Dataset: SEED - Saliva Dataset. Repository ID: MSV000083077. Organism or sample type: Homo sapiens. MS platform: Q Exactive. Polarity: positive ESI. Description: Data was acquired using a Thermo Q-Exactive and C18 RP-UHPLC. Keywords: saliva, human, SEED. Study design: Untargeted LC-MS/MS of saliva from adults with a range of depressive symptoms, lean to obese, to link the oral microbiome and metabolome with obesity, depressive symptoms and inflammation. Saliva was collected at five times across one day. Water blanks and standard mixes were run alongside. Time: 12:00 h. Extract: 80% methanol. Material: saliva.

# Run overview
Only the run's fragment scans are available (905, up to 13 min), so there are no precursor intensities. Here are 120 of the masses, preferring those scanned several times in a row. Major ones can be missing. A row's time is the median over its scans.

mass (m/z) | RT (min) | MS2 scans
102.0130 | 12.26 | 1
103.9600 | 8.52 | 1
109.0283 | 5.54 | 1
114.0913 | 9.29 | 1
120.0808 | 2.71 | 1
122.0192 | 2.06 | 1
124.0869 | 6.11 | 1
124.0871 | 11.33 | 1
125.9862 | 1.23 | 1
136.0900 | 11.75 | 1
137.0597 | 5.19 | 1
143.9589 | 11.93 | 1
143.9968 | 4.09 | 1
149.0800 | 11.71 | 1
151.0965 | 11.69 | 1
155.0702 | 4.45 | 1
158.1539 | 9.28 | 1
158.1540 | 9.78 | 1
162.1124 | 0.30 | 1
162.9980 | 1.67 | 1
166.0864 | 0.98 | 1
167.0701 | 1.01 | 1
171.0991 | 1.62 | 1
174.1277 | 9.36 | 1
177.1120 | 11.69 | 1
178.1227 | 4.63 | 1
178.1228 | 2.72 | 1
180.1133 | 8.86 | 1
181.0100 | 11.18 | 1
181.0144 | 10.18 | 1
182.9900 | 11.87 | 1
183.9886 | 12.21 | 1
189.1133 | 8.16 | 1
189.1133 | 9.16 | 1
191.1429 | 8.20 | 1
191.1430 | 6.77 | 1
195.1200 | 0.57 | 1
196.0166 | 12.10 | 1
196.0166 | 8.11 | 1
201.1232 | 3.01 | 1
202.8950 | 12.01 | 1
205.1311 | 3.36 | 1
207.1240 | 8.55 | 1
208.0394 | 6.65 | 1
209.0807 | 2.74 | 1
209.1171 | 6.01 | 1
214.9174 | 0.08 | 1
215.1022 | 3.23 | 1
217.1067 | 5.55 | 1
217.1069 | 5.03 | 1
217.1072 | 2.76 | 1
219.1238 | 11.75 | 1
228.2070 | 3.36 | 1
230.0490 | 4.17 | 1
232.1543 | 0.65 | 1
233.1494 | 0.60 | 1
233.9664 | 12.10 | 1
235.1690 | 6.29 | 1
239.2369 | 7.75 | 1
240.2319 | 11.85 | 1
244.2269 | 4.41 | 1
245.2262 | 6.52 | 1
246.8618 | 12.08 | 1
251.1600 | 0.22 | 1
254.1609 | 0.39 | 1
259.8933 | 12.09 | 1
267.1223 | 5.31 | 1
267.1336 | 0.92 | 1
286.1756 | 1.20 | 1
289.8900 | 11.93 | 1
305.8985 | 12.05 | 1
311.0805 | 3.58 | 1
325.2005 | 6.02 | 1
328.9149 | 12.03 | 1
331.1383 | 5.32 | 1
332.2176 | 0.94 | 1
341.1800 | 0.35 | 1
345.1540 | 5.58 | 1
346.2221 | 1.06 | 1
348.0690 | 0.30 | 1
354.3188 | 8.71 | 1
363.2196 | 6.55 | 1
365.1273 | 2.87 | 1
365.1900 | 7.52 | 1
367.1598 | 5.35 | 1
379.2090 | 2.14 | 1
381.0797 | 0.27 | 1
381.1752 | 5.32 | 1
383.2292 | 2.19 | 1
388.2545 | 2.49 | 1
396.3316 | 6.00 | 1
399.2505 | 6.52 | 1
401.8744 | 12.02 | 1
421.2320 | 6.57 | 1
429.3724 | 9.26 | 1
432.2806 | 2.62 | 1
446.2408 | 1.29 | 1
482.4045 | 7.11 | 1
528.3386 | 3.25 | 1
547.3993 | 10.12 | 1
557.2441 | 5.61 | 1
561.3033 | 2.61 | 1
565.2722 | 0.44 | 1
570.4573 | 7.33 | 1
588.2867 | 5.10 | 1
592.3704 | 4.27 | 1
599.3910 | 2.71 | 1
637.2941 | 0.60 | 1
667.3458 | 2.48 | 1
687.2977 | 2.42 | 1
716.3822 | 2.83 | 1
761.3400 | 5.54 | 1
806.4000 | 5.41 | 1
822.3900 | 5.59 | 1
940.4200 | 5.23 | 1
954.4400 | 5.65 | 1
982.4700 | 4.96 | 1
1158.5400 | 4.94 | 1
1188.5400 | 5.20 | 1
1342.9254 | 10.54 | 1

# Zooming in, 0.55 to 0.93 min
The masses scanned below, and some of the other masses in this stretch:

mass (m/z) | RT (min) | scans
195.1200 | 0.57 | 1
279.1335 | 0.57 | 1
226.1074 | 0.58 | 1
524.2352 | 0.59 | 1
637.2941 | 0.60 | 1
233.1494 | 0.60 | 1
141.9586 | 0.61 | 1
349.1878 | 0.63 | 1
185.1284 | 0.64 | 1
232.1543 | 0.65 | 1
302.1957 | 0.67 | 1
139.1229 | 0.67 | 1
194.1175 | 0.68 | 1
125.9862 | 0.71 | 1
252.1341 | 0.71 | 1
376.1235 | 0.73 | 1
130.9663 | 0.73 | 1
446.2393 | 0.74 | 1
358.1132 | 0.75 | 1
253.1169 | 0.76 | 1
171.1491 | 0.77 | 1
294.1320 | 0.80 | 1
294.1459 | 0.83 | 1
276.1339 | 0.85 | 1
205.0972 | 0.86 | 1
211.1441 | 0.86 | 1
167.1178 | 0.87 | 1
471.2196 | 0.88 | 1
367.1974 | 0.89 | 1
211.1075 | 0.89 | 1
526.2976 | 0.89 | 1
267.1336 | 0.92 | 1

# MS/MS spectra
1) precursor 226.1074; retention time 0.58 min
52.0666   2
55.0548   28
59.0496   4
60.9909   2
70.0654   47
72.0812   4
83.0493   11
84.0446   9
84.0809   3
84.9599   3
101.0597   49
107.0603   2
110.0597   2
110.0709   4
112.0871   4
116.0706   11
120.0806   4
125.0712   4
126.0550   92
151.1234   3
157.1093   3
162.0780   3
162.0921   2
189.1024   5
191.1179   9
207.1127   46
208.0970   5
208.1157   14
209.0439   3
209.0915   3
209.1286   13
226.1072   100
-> C11H16NO4+; most likely C11H15NO4 as [M+H]+. No structure assigned. (p = 0.83).
Chance of each structure for C11H15NO4 [M+H]+:
5-(3-hydroxy-2-methyl-4-oxo-1-pyridinyl)pentanoic acid, Cc1c(O)c(=O)ccn1CCCCC(=O)O 0.09
Cc1cc(O)cc(=O)n1CCCCC(=O)O (in silico) 0.05
not listed 0.86
Assigned peaks:
226.1072 = C11H16NO4+ precursor
208.0970 = C11H14NO3+ loss of H2O
126.0550 = C6H8NO2+
120.0806 = C8H10N+
116.0706 = C5H10NO2+
101.0597 = C5H9O2+
84.0446 = C4H6NO+
83.0493 = C5H7O+
72.0812 = C4H10N+
70.0654 = C4H8N+
59.0496 = C3H7O+
55.0548 = C4H7+

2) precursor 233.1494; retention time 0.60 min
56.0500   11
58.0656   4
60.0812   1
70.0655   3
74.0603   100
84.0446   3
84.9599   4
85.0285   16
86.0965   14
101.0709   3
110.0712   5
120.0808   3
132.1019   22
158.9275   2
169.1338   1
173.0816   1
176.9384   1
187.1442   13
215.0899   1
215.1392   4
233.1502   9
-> C10H21N2O4+; most likely C10H20N2O4 as [M+H]+. No structure assigned. (p = 0.98). Class: Carboxylic acids and derivatives.
Assigned peaks:
233.1502 = C10H21N2O4+ precursor
187.1442 = C9H19N2O2+ loss of CH2O2
132.1019 = C6H14NO2+
86.0965 = C5H12N+
85.0285 = C4H5O2+
74.0603 = C3H8NO+
56.0500 = C3H6N+

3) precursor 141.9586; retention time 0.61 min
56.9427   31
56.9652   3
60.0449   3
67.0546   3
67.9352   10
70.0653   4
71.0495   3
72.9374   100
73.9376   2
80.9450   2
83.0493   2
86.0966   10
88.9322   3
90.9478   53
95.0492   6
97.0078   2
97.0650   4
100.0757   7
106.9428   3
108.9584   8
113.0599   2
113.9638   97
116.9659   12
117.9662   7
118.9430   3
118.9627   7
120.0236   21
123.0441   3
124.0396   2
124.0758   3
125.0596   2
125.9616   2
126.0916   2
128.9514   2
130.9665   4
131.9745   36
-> Likely inorganic or metal-containing ion. (p = 0.80)

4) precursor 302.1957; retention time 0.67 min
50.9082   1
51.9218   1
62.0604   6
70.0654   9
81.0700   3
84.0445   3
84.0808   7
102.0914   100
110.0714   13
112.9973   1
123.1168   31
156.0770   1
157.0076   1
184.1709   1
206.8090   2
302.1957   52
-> Tentatively CC1(C)CC(OC(=O)CCC(=O)O)CC(C)(C)N1CCO (C15H27NO5, [M+H]+). (p = 0.63).
Chance of each structure for C15H27NO5 [M+H]+:
CC1(C)CC(OC(=O)CCC(=O)O)CC(C)(C)N1CCO 0.63
CC1(C)CC(O)CC(C)(C)N1CCOC(=O)CCC(=O)O 0.05
CCON1C(C)(C)CC(OC(=O)CCC(=O)O)CC1(C)C 0.04
CC(O)N1C(C)(C)CC(OC(=O)CCC(=O)O)CC1(C)C 0.03
not listed 0.25
Assigned peaks:
302.1957 = C15H28NO5+ precursor
123.1168 = C9H15+
102.0914 = C5H12NO+
84.0808 = C5H10N+
70.0654 = C4H8N+
62.0604 = C2H8NO+

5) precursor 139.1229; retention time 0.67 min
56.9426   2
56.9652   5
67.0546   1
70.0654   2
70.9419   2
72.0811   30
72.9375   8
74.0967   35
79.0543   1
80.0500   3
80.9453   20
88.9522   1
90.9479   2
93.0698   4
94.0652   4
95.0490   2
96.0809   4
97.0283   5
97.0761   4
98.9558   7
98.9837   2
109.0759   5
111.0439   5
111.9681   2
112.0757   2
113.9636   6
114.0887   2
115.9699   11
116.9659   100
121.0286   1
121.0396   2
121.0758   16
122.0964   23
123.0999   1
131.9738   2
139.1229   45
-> Composition C8H15N2+; not identified further.

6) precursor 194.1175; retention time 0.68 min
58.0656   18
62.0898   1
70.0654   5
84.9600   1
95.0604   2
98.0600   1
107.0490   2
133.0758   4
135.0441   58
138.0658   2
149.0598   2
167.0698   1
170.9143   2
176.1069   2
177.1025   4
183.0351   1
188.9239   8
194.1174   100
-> Tentatively (4-carboxyphenyl)methyl-trimethylazanium, C[N+](C)(C)Cc1ccc(C(=O)O)cc1 (C11H16NO2, [M]+). (p = 0.55).
Chance of each structure for C11H16NO2 [M]+:
(4-carboxyphenyl)methyl-trimethylazanium, C[N+](C)(C)Cc1ccc(C(=O)O)cc1 0.55
(3-carboxyphenyl)methyl-trimethylazanium, C[N+](C)(C)Cc1cccc(C(=O)O)c1 0.06
not listed 0.39
Assigned peaks:
194.1174 = C11H16NO2+ precursor
135.0441 = C8H7O2+ loss of C3H9N
70.0654 = C4H8N+
58.0656 = C3H8N+

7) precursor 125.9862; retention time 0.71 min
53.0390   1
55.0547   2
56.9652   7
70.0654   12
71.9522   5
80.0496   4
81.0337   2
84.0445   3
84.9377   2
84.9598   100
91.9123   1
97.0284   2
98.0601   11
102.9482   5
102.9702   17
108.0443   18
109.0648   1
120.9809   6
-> Reads as calcium adduct ion (CaC3H4NO2+). (p = 0.65)

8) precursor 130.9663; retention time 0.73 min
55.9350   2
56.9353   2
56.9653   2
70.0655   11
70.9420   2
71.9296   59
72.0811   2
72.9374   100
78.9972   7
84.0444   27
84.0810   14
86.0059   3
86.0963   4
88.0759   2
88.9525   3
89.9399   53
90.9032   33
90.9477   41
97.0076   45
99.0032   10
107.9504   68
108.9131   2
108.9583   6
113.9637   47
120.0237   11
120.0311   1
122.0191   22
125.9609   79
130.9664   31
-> Reads as iron adduct ion (FeC2H5NO2+). (p = 0.97)

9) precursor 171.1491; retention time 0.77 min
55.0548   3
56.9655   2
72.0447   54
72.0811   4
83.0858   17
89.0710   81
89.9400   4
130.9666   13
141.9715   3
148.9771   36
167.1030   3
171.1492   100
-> C9H19N2O+; most likely C9H18N2O as [M+H]+. No structure assigned. (p = 0.88).
Chance of each structure for C9H18N2O [M+H]+:
3-Cyclohexyl-1,1-dimethylurea, CN(C)C(=O)NC1CCCCC1 0.14
not listed 0.86
Assigned peaks:
171.1492 = C9H19N2O+ precursor
89.0710 = C3H9N2O+ loss of C6H10
83.0858 = C6H11+ loss of C3H8N2O
72.0811 = C4H10N+ loss of C5H9NO
72.0447 = C3H6NO+ loss of C6H13N

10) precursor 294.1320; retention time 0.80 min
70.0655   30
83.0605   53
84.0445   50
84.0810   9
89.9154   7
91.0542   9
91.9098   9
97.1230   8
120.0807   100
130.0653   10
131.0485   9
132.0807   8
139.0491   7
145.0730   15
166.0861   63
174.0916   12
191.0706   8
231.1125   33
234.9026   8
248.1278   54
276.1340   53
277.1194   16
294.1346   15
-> Best ion formula, uncertain: C15H20NO5+. This scan alone may not settle the call. (p = 0.84).
Assigned peaks:
294.1346 = C15H20NO5+ precursor
248.1278 = C14H18NO3+ loss of CH2O2
191.0706 = C11H11O3+
174.0916 = C11H12NO+
166.0861 = C9H12NO2+
132.0807 = C9H10N+
131.0485 = C9H7O+
130.0653 = C9H8N+
120.0807 = C8H10N+
91.0542 = C7H7+
84.0810 = C5H10N+
84.0445 = C4H6NO+
70.0655 = C4H8N+

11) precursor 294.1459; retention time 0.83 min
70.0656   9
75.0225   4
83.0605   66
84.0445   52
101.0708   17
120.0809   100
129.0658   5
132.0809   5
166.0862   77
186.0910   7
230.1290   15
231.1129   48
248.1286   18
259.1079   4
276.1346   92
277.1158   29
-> Tentatively Gln-Phe, NC(=O)CCC(N)C(=O)NC(Cc1ccccc1)C(=O)O or a related isomer (C14H19N3O4, [M+H]+). (p = 0.69). Class: Carboxylic acids and derivatives.
Assigned peaks:
276.1346 = C14H18N3O3+ loss of H2O
259.1079 = C14H15N2O3+ loss of H2O + NH3
231.1129 = C13H15N2O2+ loss of CH5NO2
230.1290 = C13H16N3O+ loss of CH2O2 + H2O
186.0910 = C12H12NO+
166.0862 = C9H12NO2+
132.0809 = C9H10N+
129.0658 = C5H9N2O2+
120.0809 = C8H10N+
101.0708 = C4H9N2O+
84.0445 = C4H6NO+
83.0605 = C4H7N2+
70.0656 = C4H8N+

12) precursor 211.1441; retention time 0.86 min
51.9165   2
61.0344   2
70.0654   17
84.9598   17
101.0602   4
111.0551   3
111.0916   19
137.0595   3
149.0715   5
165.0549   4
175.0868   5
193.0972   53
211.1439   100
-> Best ion formula, uncertain: C11H19N2O2+.

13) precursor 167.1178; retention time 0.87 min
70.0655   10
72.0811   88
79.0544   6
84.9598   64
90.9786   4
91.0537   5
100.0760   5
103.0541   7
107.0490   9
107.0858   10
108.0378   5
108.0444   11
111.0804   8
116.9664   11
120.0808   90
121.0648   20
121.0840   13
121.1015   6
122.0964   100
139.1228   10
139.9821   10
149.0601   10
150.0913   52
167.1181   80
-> Composition C9H15N2O+; not identified further. (p = 0.98).
Chance of each structure for C9H14N2O [M+H]+:
NCCCCn1cccc1C=O (in silico) 0.12
NCCCCc1ccc(C=O)[nH]1 (in silico) 0.04
not listed 0.84
Assigned peaks:
167.1181 = C9H15N2O+ precursor
150.0913 = C9H12NO+ loss of NH3
139.1228 = C8H15N2+ loss of CO
122.0964 = C8H12N+ loss of CH3NO
121.0648 = C8H9O+ loss of CH6N2
120.0808 = C8H10N+ loss of CH5NO
111.0804 = C7H11O+ loss of C2H4N2
108.0444 = C6H6NO+ loss of C3H9N
107.0858 = C8H11+ loss of CH4N2O
107.0490 = C7H7O+ loss of C2H8N2
103.0541 = C8H7+
100.0760 = C5H10NO+ loss of C4H5N
91.0537 = C7H7+ loss of C2H8N2O
79.0544 = C6H7+ loss of C3H8N2O
72.0811 = C4H10N+ loss of C5H5NO
70.0655 = C4H8N+ loss of C5H7NO

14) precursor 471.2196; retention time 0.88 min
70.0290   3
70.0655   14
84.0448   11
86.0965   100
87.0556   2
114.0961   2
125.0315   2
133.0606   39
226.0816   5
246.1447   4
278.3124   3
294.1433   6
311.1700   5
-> C19H31N6O8+; most likely C19H30N6O8 as [M+H]+. No structure assigned. (p = 0.98). Class: Polypeptides.
Chance of each structure for C19H30N6O8 [M+H]+:
CC(C)CC(NC(=O)C(CC(N)=O)NC(=O)C1CCC(=O)N1)C(=O)NC(CC(N)=O)C(=O)O (in silico) 0.20
not listed 0.80
Assigned peaks:
311.1700 = C13H27O8+
246.1447 = C10H20N3O4+
226.0816 = C9H12N3O4+
133.0606 = C4H9N2O3+
86.0965 = C5H12N+
84.0448 = C4H6NO+
70.0655 = C4H8N+

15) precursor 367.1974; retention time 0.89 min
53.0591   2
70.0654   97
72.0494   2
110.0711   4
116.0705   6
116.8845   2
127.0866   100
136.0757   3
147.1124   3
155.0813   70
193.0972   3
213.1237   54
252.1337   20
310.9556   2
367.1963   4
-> Tentatively NCC(=O)N1CCCC1C(=O)N1CCCC1C(=O)N1CCCC1C(=O)O or a related isomer (C17H26N4O5, [M+H]+). (p = 0.65). Class: Polypeptides.
Assigned peaks:
367.1963 = C17H27N4O5+ precursor
252.1337 = C12H18N3O3+
213.1237 = C10H17N2O3+
155.0813 = C7H11N2O2+
127.0866 = C6H11N2O+
116.0705 = C5H10NO2+
70.0654 = C4H8N+

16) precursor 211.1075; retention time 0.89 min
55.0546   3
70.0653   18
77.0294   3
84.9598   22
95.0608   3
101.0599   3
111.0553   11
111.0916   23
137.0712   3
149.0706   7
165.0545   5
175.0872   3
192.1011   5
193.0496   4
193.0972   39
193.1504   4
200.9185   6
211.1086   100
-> C10H15N2O3+; most likely C10H14N2O3 as [M+H]+. No structure assigned. (p = 0.87).
Assigned peaks:
211.1086 = C10H15N2O3+ precursor
193.0972 = C10H13N2O2+ loss of H2O
175.0872 = C10H11N2O+ loss of 2 H2O
165.0545 = C9H9O3+ loss of CH6N2
149.0706 = C8H9N2O+ loss of C2H6O2
137.0712 = C7H9N2O+ loss of C3H6O2
111.0916 = C6H11N2+
111.0553 = C5H7N2O+
101.0599 = C5H9O2+
95.0608 = C5H7N2+
70.0653 = C4H8N+
55.0546 = C4H7+

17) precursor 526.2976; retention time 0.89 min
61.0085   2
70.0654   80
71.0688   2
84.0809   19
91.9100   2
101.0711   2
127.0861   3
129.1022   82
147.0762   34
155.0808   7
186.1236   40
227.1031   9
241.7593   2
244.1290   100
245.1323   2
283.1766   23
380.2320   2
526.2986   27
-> Composition C23H40N7O7+; not identified further. (p = 1.00). Class: Polypeptides.
Assigned peaks:
526.2986 = C23H40N7O7+ precursor
283.1766 = C13H23N4O3+
244.1290 = C10H18N3O4+
186.1236 = C8H16N3O2+
155.0808 = C7H11N2O2+
147.0762 = C5H11N2O3+
129.1022 = C6H13N2O+
84.0809 = C5H10N+
70.0654 = C4H8N+

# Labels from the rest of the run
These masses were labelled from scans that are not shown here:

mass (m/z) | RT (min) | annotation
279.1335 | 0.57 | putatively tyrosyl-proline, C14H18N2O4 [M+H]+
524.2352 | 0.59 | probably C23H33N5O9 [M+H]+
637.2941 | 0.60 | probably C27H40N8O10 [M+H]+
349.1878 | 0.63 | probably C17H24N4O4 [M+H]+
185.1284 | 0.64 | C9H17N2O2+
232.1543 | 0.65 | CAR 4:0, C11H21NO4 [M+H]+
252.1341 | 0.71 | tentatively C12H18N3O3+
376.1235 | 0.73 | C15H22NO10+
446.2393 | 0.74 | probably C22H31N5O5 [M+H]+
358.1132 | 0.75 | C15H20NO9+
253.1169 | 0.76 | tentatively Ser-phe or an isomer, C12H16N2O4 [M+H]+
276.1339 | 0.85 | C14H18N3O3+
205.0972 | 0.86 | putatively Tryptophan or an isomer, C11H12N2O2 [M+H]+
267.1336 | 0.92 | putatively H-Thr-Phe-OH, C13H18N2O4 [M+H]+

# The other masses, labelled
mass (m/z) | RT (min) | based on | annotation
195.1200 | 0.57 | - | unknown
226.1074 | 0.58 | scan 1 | probably C11H15NO4 [M+H]+
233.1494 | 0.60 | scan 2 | probably C10H20N2O4 [M+H]+
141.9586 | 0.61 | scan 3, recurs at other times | probably an inorganic or metal-containing ion (perhaps background, or a peak's tail)
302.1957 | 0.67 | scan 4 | tentatively CC1(C)CC(OC(=O)CCC(=O)O)CC(C)(C)N1CCO, C15H27NO5 [M+H]+, usually a lab contaminant
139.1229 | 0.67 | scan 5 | probably C8H15N2+
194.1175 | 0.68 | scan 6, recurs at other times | tentatively (4-carboxyphenyl)methyl-trimethylazanium, C11H16NO2 [M]+, usually a lab contaminant (perhaps background, or a peak's tail)
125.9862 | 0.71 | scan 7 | probably a calcium adduct ion
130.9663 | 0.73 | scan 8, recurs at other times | probably an iron adduct ion (perhaps background, or a peak's tail)
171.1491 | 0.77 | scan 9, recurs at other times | probably C9H18N2O [M+H]+ (perhaps background, or a peak's tail)
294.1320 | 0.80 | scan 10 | tentatively C15H20NO5+
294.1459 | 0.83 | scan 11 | tentatively Gln-Phe or an isomer, C14H19N3O4 [M+H]+
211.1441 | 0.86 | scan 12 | tentatively C11H19N2O2+
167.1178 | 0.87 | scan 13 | C9H15N2O+
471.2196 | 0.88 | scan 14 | probably C19H30N6O8 [M+H]+
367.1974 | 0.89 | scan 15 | tentatively NCC(=O)N1CCCC1C(=O)N1CCCC1C(=O)N1CCCC1C(=O)O or an isomer, C17H26N4O5 [M+H]+
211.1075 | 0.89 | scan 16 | probably C10H14N2O3 [M+H]+
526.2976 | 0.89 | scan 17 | C23H40N7O7+